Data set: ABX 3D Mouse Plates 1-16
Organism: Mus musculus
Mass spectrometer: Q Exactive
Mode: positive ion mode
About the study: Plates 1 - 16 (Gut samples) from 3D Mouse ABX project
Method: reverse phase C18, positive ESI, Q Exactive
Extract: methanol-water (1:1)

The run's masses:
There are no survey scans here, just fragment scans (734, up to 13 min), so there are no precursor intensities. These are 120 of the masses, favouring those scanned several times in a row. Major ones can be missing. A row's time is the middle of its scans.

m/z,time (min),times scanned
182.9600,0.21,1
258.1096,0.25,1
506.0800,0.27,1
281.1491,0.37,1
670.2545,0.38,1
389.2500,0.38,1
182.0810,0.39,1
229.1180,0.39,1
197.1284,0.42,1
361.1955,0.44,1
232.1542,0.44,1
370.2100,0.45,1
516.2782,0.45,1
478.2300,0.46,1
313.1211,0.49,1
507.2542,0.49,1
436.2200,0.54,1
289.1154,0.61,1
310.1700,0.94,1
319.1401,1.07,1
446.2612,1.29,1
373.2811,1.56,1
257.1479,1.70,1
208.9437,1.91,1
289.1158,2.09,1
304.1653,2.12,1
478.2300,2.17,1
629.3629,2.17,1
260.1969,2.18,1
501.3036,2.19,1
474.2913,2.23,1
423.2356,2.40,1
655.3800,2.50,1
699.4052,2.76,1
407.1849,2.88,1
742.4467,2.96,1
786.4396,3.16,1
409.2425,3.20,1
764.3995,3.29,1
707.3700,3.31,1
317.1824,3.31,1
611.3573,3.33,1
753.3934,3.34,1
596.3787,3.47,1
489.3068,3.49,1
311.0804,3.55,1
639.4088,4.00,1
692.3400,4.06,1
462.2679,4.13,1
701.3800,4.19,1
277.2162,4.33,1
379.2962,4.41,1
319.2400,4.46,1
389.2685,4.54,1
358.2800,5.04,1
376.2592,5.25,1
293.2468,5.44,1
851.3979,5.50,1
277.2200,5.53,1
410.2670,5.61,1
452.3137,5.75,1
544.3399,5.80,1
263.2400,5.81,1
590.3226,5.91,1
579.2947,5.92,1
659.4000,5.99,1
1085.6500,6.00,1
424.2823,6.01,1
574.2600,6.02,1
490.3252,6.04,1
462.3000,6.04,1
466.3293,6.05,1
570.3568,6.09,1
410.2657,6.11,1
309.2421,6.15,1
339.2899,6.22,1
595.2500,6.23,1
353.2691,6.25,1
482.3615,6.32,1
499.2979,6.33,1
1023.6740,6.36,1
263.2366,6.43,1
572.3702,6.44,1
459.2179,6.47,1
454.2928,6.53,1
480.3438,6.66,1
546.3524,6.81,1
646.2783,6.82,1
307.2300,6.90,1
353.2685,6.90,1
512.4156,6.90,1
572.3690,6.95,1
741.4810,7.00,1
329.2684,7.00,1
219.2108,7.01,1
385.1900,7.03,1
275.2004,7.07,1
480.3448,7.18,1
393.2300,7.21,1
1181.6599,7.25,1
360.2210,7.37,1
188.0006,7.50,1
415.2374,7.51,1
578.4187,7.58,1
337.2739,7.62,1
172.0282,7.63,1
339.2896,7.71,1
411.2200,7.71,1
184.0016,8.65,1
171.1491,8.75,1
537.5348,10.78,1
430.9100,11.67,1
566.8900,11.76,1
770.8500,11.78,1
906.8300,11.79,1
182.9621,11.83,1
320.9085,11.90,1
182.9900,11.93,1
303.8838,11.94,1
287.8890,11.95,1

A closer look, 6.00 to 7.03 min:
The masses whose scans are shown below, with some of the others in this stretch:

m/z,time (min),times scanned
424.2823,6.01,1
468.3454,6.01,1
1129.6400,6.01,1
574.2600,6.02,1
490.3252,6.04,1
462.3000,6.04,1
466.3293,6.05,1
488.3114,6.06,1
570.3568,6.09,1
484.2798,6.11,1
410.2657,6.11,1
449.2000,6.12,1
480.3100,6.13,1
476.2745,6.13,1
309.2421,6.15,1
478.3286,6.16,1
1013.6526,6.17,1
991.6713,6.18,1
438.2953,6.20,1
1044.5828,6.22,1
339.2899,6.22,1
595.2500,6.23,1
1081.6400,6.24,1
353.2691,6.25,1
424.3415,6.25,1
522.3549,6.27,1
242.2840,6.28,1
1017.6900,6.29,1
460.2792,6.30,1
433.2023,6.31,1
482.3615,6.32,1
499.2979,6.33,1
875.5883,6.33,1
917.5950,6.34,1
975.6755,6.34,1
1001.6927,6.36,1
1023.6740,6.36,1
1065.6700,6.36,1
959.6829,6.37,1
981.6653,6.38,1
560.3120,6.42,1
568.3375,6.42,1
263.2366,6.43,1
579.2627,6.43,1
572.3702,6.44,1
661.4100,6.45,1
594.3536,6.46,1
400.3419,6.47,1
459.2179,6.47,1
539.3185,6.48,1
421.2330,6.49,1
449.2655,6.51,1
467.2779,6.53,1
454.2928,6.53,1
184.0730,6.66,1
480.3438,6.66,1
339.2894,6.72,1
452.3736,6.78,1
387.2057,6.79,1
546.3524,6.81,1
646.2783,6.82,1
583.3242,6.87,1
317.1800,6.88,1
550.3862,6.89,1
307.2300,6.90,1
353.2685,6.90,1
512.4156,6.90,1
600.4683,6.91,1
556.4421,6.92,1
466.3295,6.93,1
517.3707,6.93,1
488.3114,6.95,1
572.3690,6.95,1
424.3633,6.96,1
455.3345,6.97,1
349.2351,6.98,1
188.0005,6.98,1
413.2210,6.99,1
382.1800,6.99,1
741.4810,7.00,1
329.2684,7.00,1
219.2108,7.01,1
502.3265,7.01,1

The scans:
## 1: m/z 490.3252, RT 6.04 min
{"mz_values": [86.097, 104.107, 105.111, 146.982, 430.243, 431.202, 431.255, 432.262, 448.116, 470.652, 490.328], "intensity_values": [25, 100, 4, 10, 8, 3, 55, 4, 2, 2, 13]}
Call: Likely the lipid LPC O-15:0 (C23H50NO6P, [M+Na]+). Estimated probability 0.72.
Peaks:
  86.097 C5H12N+
  104.107 C5H14NO+
  146.982 C2H5NaO4P+
  431.255 C20H41NaO6P+
  490.328 precursor

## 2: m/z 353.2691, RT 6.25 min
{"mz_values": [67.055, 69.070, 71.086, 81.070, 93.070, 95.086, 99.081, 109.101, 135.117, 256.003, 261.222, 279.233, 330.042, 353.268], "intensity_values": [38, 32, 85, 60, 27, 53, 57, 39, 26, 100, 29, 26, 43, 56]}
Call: The ion is C21H37O4+. Estimated probability 1.00.
Peaks:
  67.055 C5H7+
  69.070 C5H9+
  71.086 C5H11+
  81.070 C6H9+
  93.070 C7H9+
  95.086 C7H11+
  99.081 C6H11O+
  109.101 C8H13+
  135.117 C10H15+
  261.222 C18H29O+
  279.233 C18H31O2+
  353.268 precursor

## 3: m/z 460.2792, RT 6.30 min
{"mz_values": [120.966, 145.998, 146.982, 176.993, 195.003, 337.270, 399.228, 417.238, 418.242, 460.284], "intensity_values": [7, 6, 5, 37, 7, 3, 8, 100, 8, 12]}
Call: A weak lead: LPE O-16:1, C21H44NO6P, [M+Na]+. Estimated probability 0.54.
Peaks:
  145.998 C2H6NNaO3P+
  146.982 C2H5NaO4P+
  176.993 C3H7NaO5P+
  195.003 C3H9NaO6P+
  399.228 C19H37NaO5P+
  417.238 C19H39NaO6P+
  460.284 precursor

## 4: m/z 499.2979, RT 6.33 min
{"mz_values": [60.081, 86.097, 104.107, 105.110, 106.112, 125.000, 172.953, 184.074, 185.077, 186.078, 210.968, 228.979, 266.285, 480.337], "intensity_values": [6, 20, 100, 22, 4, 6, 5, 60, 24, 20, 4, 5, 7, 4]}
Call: Low-mass fragments fit 104.107 C5H14NO+, 86.097 C5H12N+, 60.081 C3H10N+. No confident formula. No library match.

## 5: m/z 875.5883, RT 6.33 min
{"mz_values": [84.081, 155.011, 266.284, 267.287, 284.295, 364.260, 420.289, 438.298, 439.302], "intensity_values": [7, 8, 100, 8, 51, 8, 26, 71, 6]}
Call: Comes out with scan 3, and the two masses fit one molecule, C21H44NO6P, as [M+Na]+ there and [2M+H]+ here. That would make the ion C42H89N2O12P2+.
Peaks:
  84.081 C5H10N+
  155.011 C3H8O5P+
  266.284 C18H36N+
  284.295 C18H38NO+
  364.260 C18H39NO4P+
  438.298 C21H45NO6P+

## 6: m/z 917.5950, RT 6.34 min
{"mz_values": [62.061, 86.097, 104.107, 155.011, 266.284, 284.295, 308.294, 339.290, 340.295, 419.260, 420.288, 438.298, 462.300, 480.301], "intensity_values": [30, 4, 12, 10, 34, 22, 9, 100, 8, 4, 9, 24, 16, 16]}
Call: Low-mass fragments fit 104.107 C5H14NO+, 62.061 C2H8NO+. No confident formula. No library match.

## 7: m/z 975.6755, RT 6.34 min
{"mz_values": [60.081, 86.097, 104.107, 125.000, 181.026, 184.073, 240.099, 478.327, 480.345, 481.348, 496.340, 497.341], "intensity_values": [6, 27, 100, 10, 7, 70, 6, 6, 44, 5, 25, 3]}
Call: Low-mass fragments fit 104.107 C5H14NO+, 86.097 C5H12N+, 60.081 C3H10N+. No confident formula. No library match.

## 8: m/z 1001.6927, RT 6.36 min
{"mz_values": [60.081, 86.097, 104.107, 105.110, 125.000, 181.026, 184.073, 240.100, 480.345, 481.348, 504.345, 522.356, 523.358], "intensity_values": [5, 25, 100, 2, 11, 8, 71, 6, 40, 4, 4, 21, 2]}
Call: Low-mass fragments fit 104.107 C5H14NO+, 86.097 C5H12N+, 60.081 C3H10N+. No confident formula. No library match.

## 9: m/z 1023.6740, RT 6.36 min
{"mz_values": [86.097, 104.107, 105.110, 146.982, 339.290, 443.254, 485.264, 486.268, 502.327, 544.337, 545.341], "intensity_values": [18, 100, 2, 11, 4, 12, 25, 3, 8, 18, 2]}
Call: Low-mass fragments fit 104.107 C5H14NO+, 86.097 C5H12N+. No confident formula. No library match.

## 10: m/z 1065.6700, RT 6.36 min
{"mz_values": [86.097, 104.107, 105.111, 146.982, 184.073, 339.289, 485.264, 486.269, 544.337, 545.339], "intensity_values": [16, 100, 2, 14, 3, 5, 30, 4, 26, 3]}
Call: Low-mass fragments fit 104.107 C5H14NO+, 86.097 C5H12N+. No confident formula. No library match.

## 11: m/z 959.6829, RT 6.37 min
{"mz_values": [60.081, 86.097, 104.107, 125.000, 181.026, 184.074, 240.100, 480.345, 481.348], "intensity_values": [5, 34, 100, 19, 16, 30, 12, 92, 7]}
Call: Best ion formula, uncertain: C48H101N2O12P2+. Estimated probability 0.69.
Peaks:
  60.081 C3H10N+
  86.097 C5H12N+
  104.107 C5H14NO+
  125.000 C2H6O4P+
  181.026 C5H10O5P+
  184.074 C5H15NO4P+
  240.100 C8H19NO5P+
  480.345 C24H51NO6P+

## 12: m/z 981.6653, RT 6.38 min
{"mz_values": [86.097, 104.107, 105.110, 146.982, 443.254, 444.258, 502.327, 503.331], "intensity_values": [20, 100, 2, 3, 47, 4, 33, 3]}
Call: A weak lead: LPC O-16:1, C24H50NO6P, [2M+Na]+. Another ion of the same compound would help confirm this. Estimated probability 0.69.
Peaks:
  86.097 C5H12N+
  104.107 C5H14NO+
  502.327 C24H50NNaO6P+

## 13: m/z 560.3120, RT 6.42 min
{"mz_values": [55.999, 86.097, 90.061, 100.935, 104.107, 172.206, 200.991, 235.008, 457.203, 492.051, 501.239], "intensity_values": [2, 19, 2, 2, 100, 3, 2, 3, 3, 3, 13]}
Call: Likely the lipid LPC 18:1 (C26H52NO7P, [M+K]+). Estimated probability 0.88.
Peaks:
  86.097 C5H12N+
  104.107 C5H14NO+
  501.239 C23H43KO7P+

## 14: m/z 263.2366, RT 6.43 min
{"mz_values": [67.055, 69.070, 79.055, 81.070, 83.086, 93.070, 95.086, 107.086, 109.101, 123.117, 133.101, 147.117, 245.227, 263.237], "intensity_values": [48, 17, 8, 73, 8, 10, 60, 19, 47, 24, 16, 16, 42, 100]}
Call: The ion is C18H31O+. Estimated probability 1.00. Likely class: Fatty Acyls.
Peaks:
  67.055 C5H7+
  69.070 C5H9+
  79.055 C6H7+
  81.070 C6H9+
  83.086 C6H11+
  93.070 C7H9+
  95.086 C7H11+
  107.086 C8H11+
  109.101 C8H13+
  123.117 C9H15+
  133.101 C10H13+
  147.117 C11H15+
  245.227 C18H29+
  263.237 precursor

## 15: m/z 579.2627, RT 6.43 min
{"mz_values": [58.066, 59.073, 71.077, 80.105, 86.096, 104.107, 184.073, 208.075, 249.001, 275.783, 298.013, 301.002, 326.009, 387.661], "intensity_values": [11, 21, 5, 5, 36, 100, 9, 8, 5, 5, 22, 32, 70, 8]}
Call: Low-mass fragments fit 104.107 C5H14NO+, 86.096 C5H12N+, 58.066 C3H8N+. No confident formula. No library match.

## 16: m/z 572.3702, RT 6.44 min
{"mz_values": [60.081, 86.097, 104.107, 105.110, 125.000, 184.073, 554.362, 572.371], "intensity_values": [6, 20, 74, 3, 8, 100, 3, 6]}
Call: [M+H]+ of LPC 22:4, C30H54NO7P (rule-based lipid annotation).
Peaks:
  60.081 C3H10N+
  86.097 C5H12N+
  104.107 C5H14NO+
  125.000 C2H6O4P+
  184.073 C5H15NO4P+
  572.371 precursor

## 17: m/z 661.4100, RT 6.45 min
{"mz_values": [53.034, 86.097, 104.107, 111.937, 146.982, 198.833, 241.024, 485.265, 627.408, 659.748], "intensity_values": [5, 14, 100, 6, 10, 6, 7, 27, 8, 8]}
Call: Low-mass fragments fit 104.107 C5H14NO+, 86.097 C5H12N+. No confident formula. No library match.

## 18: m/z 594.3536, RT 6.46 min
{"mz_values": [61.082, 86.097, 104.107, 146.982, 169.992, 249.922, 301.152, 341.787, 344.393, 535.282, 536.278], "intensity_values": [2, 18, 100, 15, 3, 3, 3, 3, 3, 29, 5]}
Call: Appears at about the same time as scan 16, and together they fit one molecule, C30H54NO7P, as [M+H]+ there and [M+Na]+ here. A weak lead: LPC 22:4, C30H54NO7P, [M+Na]+. Estimated probability 0.62.
Peaks:
  86.097 C5H12N+
  104.107 C5H14NO+
  146.982 C2H5NaO4P+
  535.282 C27H45NaO7P+

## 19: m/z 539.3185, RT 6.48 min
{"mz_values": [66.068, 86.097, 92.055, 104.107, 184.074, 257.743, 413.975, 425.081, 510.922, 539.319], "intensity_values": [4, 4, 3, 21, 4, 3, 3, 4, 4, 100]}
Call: Low-mass fragments fit 104.107 C5H14NO+, 86.097 C5H12N+. No confident formula. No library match.

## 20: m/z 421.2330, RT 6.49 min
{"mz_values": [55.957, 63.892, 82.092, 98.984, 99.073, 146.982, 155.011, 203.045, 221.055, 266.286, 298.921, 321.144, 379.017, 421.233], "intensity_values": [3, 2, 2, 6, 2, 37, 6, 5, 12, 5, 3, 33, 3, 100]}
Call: Likely Tri(butoxyethyl)phosphate, CCCCOCCOP(=O)(OCCOCCCC)OCCOCCCC (C18H39O7P, [M+Na]+). Estimated probability 0.83. Likely class: Organic phosphoric acids and derivatives.
Ranked candidates for C18H39O7P [M+Na]+:
  Tri(butoxyethyl)phosphate, CCCCOCCOP(=O)(OCCOCCCC)OCCOCCCC, p=0.83
  tris[2-(2-methylpropoxy)ethyl] phosphate, CC(C)COCCOP(=O)(OCCOCC(C)C)OCCOCC(C)C, p=0.03
  not listed, p=0.14
Peaks:
  146.982 C2H5NaO4P+
  203.045 C6H13NaO4P+
  221.055 C6H15NaO5P+
  321.144 C12H27NaO6P+
  421.233 precursor

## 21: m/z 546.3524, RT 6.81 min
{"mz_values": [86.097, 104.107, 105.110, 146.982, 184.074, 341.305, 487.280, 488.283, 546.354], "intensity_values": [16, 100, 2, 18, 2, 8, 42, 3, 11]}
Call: Likely formula C26H54NO7P ([M+Na]+, ion C26H54NNaO7P+). Estimated probability 0.98. Likely class: Glycerophospholipids.
Peaks:
  86.097 C5H12N+
  104.107 C5H14NO+
  146.982 C2H5NaO4P+
  341.305 C21H41O3+
  487.280 C23H45NaO7P+
  546.354 precursor

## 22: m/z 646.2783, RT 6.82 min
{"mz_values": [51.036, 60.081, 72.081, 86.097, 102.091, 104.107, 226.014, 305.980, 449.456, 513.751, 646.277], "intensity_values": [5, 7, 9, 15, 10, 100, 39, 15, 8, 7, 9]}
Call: Low-mass fragments fit 104.107 C5H14NO+, 86.097 C5H12N+, 72.081 C4H10N+, 60.081 C3H10N+. No confident formula. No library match.

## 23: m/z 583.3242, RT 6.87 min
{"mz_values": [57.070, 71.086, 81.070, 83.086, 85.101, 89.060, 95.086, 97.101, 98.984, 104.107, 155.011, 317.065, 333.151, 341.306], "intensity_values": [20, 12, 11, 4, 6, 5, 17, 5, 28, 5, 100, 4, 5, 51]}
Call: Likely the lipid LPI 18:0 (C27H53O12P, [M+H-H2O]+). Estimated probability 0.81.
Peaks:
  57.070 C4H9+
  71.086 C5H11+
  81.070 C6H9+
  83.086 C6H11+
  85.101 C6H13+
  89.060 C4H9O2+
  95.086 C7H11+
  97.101 C7H13+
  98.984 H4O4P+
  155.011 C3H8O5P+
  341.306 C21H41O3+

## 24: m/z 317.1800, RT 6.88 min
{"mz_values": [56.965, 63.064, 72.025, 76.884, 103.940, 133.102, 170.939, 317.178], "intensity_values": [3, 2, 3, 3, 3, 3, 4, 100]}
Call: Best ion formula, uncertain: C17H25N4S+. This scan alone may not settle the call.

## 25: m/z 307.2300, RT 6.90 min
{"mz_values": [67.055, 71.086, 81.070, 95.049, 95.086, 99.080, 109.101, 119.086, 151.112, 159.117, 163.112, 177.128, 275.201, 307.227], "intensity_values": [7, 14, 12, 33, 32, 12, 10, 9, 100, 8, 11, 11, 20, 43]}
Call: Candidate ion formulas, none certain: C16H35O3S+ 0.89. If right, neutral C16H34O3S, [M+H]+. If C16H35O3S+: assigned ions: 151.112 C10H15O+, 119.086 C9H11+, 109.101 C8H13+, 99.080 C6H11O+, 95.086 C7H11+, 95.049 C6H7O+, 81.070 C6H9+, 71.086 C5H11+, 67.055 C5H7+. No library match.

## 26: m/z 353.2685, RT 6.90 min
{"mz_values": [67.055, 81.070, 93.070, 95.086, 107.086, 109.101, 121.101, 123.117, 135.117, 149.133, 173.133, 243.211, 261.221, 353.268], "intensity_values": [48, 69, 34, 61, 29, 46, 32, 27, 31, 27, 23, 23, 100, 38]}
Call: A weak lead: MG 18:3, C21H36O4, [M+H]+. Estimated probability 0.57.
Peaks:
  67.055 C5H7+
  81.070 C6H9+
  93.070 C7H9+
  95.086 C7H11+
  107.086 C8H11+
  109.101 C8H13+
  121.101 C9H13+
  123.117 C9H15+
  135.117 C10H15+
  149.133 C11H17+
  173.133 C13H17+
  243.211 C18H27+
  261.221 C18H29O+
  353.268 precursor

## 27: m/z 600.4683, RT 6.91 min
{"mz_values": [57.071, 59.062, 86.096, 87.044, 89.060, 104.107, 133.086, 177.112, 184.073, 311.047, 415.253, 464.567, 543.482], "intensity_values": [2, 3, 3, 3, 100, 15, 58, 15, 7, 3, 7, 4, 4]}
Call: [M+NH4]+ of C30H62O10; probably Polidocanol, CCCCCCCCCCCCOCCOCCOCCOCCOCCOCCOCCOCCOCCO or a near isomer. Estimated probability 0.86. Likely class: Organooxygen compounds.
Peaks:
  89.060 C4H9O2+
  133.086 C6H13O3+
  177.112 C8H17O4+
  415.253 C18H39O10+

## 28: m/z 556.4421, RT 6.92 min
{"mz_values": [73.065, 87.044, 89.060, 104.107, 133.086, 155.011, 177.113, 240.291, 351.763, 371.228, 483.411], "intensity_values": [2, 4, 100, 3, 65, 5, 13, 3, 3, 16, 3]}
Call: [M+NH4]+ of C28H58O9; probably Octaethylene glycol monododecyl ether, CCCCCCCCCCCCOCCOCCOCCOCCOCCOCCOCCOCCO or a near isomer. Estimated probability 0.74. Likely class: Organooxygen compounds.
Peaks:
  89.060 C4H9O2+
  133.086 C6H13O3+
  177.113 C8H17O4+
  371.228 C16H35O9+

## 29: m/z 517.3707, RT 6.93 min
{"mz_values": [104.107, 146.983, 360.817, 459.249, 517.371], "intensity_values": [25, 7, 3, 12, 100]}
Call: The ion is C26H54NaO8+. Another ion of the same compound would help confirm this.

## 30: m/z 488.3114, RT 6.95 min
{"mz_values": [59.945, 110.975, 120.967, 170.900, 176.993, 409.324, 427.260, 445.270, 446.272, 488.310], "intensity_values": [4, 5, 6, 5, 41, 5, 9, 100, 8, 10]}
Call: Likely the lipid LPE O-18:1 (C23H48NO6P, [M+Na]+). Estimated probability 0.71.
Peaks:
  176.993 C3H7NaO5P+
  427.260 C21H41NaO5P+
  445.270 C21H43NaO6P+
  488.310 precursor

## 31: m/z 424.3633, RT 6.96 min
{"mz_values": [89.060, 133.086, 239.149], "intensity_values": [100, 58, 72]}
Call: [M+NH4]+ of C22H46O6; probably Laureth-5, CCCCCCCCCCCCOCCOCCOCCOCCOCCO or a near isomer. Estimated probability 0.77. Likely class: Organooxygen compounds.
Ranked candidates for C22H46O6 [M+NH4]+:
  Laureth-5, CCCCCCCCCCCCOCCOCCOCCOCCOCCO, p=0.48
  CCCCCCCCCCC(C)OCCOCCOCCOCCOCCO, p=0.17
  CCCCCCCCCC(CC)OCCOCCOCCOCCOCCO, p=0.09
  CCCCCCCC(CCCC)OCCOCCOCCOCCOCCO, p=0.04
  not listed, p=0.22
Peaks:
  239.149 C10H23O6+

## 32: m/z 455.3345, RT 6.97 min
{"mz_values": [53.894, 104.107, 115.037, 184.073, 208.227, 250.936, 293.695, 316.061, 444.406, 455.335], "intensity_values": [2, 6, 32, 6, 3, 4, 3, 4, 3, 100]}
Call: Best ion formula, uncertain: C24H48NaO6+. Estimated probability 0.66.
Ranked candidates for C24H48O6 [M+Na]+:
  3-(2,3-Dihydroxypropoxy)-2-hydroxypropyl stearate, CCCCCCCCCCCCCCCCCC(=O)OCC(O)COCC(O)CO, p=0.11
  not listed, p=0.89
Peaks:
  115.037 C3H8NaO3+
  455.335 precursor

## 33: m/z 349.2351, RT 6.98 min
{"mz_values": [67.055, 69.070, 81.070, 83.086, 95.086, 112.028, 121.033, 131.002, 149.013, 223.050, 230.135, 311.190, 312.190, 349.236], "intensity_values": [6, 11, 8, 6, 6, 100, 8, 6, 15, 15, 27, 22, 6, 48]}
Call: Low-mass fragments fit 95.086 C7H11+, 83.086 C6H11+, 81.070 C6H9+, 69.070 C5H9+, 67.055 C5H7+. No confident formula. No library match.

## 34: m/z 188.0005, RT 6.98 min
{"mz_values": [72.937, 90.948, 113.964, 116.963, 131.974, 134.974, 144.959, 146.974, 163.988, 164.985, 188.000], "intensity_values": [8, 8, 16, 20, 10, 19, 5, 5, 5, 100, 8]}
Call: Reads as inorganic or metal-containing ion. Estimated probability 0.80.

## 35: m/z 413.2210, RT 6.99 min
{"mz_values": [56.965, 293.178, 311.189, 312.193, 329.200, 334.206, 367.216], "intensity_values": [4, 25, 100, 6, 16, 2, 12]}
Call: Mass differences fit CH2O2 to 367.216. Candidate ion formulas, none certain: C19H33N4O4S+ 0.41. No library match.

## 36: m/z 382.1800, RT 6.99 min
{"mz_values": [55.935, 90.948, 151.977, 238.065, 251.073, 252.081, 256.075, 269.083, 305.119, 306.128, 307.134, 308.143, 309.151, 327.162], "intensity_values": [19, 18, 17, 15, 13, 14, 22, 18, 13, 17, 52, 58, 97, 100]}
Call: Probably not a sample metabolite as such: iron adduct ion, FeC16H37NO3Cl+. Estimated probability 0.69.

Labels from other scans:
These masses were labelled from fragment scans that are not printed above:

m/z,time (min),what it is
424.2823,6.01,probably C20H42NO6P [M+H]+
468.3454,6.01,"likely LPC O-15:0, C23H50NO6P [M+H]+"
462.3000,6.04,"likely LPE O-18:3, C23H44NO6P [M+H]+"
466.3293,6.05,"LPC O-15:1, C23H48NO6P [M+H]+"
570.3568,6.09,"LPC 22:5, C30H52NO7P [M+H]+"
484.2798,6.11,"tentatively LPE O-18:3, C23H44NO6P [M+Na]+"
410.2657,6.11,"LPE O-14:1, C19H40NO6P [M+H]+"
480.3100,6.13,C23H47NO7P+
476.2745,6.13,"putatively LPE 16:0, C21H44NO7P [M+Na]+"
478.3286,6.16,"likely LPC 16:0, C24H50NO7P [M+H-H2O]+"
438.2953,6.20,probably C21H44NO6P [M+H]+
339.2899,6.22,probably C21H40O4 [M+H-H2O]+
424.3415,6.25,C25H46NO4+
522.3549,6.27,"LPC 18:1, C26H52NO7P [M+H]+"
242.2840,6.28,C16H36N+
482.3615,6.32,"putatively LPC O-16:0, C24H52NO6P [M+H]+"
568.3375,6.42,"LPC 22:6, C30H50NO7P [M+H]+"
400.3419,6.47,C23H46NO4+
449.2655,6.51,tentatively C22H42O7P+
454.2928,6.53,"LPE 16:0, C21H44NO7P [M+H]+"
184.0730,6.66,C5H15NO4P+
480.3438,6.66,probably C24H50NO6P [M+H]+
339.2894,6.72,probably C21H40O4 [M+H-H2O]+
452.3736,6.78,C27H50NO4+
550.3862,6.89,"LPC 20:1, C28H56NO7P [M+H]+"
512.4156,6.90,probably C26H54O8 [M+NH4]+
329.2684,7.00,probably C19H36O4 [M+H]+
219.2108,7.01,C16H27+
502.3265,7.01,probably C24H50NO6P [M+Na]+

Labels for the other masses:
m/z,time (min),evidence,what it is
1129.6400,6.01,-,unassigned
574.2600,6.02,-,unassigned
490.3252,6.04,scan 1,"likely LPC O-15:0, C23H50NO6P [M+Na]+"
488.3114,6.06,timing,probably [M+Na]+ of the molecule that gives 466.3293 (LPC O-15:1)
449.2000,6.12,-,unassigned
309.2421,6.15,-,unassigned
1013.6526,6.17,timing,probably [2M+Na]+ of the molecule that gives 478.3286 (likely LPC 16:0)
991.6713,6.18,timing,probably [2M+H]+ of the molecule that gives 478.3286 (likely LPC 16:0)
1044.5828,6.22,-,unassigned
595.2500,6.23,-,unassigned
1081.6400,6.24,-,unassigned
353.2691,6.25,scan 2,C21H37O4+
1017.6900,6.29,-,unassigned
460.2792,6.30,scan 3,"tentatively LPE O-16:1, C21H44NO6P [M+Na]+"
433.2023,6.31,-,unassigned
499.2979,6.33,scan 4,unassigned
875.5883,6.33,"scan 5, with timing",probably [2M+H]+ of the molecule that gives 460.2792 (tentatively LPE O-16:1)
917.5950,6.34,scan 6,unassigned
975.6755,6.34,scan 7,unassigned
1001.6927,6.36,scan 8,unassigned
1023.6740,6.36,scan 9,unassigned
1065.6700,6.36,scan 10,unassigned
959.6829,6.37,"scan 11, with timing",probably [2M+H]+ of the molecule that gives 981.6653 (tentatively LPC O-16:1)
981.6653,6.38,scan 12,"tentatively LPC O-16:1, C24H50NO6P [2M+Na]+"
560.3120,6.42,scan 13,"likely LPC 18:1, C26H52NO7P [M+K]+"
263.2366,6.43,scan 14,C18H31O+
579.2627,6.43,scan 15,unassigned
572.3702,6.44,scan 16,"LPC 22:4, C30H54NO7P [M+H]+"
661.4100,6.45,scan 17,unassigned
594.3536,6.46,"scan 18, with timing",probably [M+Na]+ of the molecule that gives 572.3702 (LPC 22:4)
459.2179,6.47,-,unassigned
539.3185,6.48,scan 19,unassigned
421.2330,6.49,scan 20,"likely Tri(butoxyethyl)phosphate, C18H39O7P [M+Na]+, usually a lab contaminant"
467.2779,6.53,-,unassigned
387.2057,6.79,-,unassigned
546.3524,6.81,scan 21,probably C26H54NO7P [M+Na]+
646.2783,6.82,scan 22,unassigned
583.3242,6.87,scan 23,"likely LPI 18:0, C27H53O12P [M+H-H2O]+"
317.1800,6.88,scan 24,tentatively C17H25N4S+
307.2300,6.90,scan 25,unassigned
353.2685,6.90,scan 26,"tentatively MG 18:3, C21H36O4 [M+H]+"
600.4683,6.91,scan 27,"likely Polidocanol or an isomer, C30H62O10 [M+NH4]+, usually a lab contaminant"
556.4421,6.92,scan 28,"likely Octaethylene glycol monododecyl ether or an isomer, C28H58O9 [M+NH4]+, usually a lab contaminant"
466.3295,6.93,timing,probably [M+H]+ of the molecule that gives 488.3114 (likely LPE O-18:1)
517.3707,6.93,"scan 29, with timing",probably [M+Na]+ of the molecule that gives 512.4156 (C26H54O8)
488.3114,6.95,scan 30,"likely LPE O-18:1, C23H48NO6P [M+Na]+"
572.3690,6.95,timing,probably [M+Na]+ of the molecule that gives 550.3862 (LPC 20:1)
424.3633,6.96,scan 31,"likely Laureth-5 or an isomer, C22H46O6 [M+NH4]+, usually a lab contaminant"
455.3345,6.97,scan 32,tentatively C24H48NaO6+
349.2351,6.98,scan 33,unassigned
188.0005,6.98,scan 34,probably an inorganic or metal-containing ion
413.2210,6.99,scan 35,unassigned
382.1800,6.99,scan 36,probably an iron adduct ion
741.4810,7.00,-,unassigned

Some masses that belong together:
- At 6.05 min, 2 masses probably come from one molecule, LPC O-15:1 (C23H48NO6P): 466.3293 [M+H]+ and 488.3114 [M+Na]+.
- At 6.16 min, 3 masses probably come from one molecule, likely LPC 16:0 (C24H50NO7P): 478.3286 [M+H-H2O]+, 991.6713 [2M+H]+ and 1013.6526 [2M+Na]+.
- At 6.30 min, 2 masses probably come from one molecule, tentatively LPE O-16:1 (C21H44NO6P): 460.2792 [M+Na]+ and 875.5883 [2M+H]+.
- At 6.38 min, 2 masses probably come from one molecule, tentatively LPC O-16:1 (C24H50NO6P): 981.6653 [2M+Na]+ and 959.6829 [2M+H]+.
- At 6.44 min, 2 masses probably come from one molecule, LPC 22:4 (C30H54NO7P): 572.3702 [M+H]+ and 594.3536 [M+Na]+.
- At 6.89 min, 2 masses probably come from one molecule, LPC 20:1 (C28H56NO7P): 550.3862 [M+H]+ and 572.3690 [M+Na]+.
- At 6.90 min, 2 masses probably come from one molecule, C26H54O8: 512.4156 [M+NH4]+ and 517.3707 [M+Na]+.
- At 6.95 min, 2 masses probably come from one molecule, likely LPE O-18:1 (C23H48NO6P): 488.3114 [M+Na]+ and 466.3295 [M+H]+.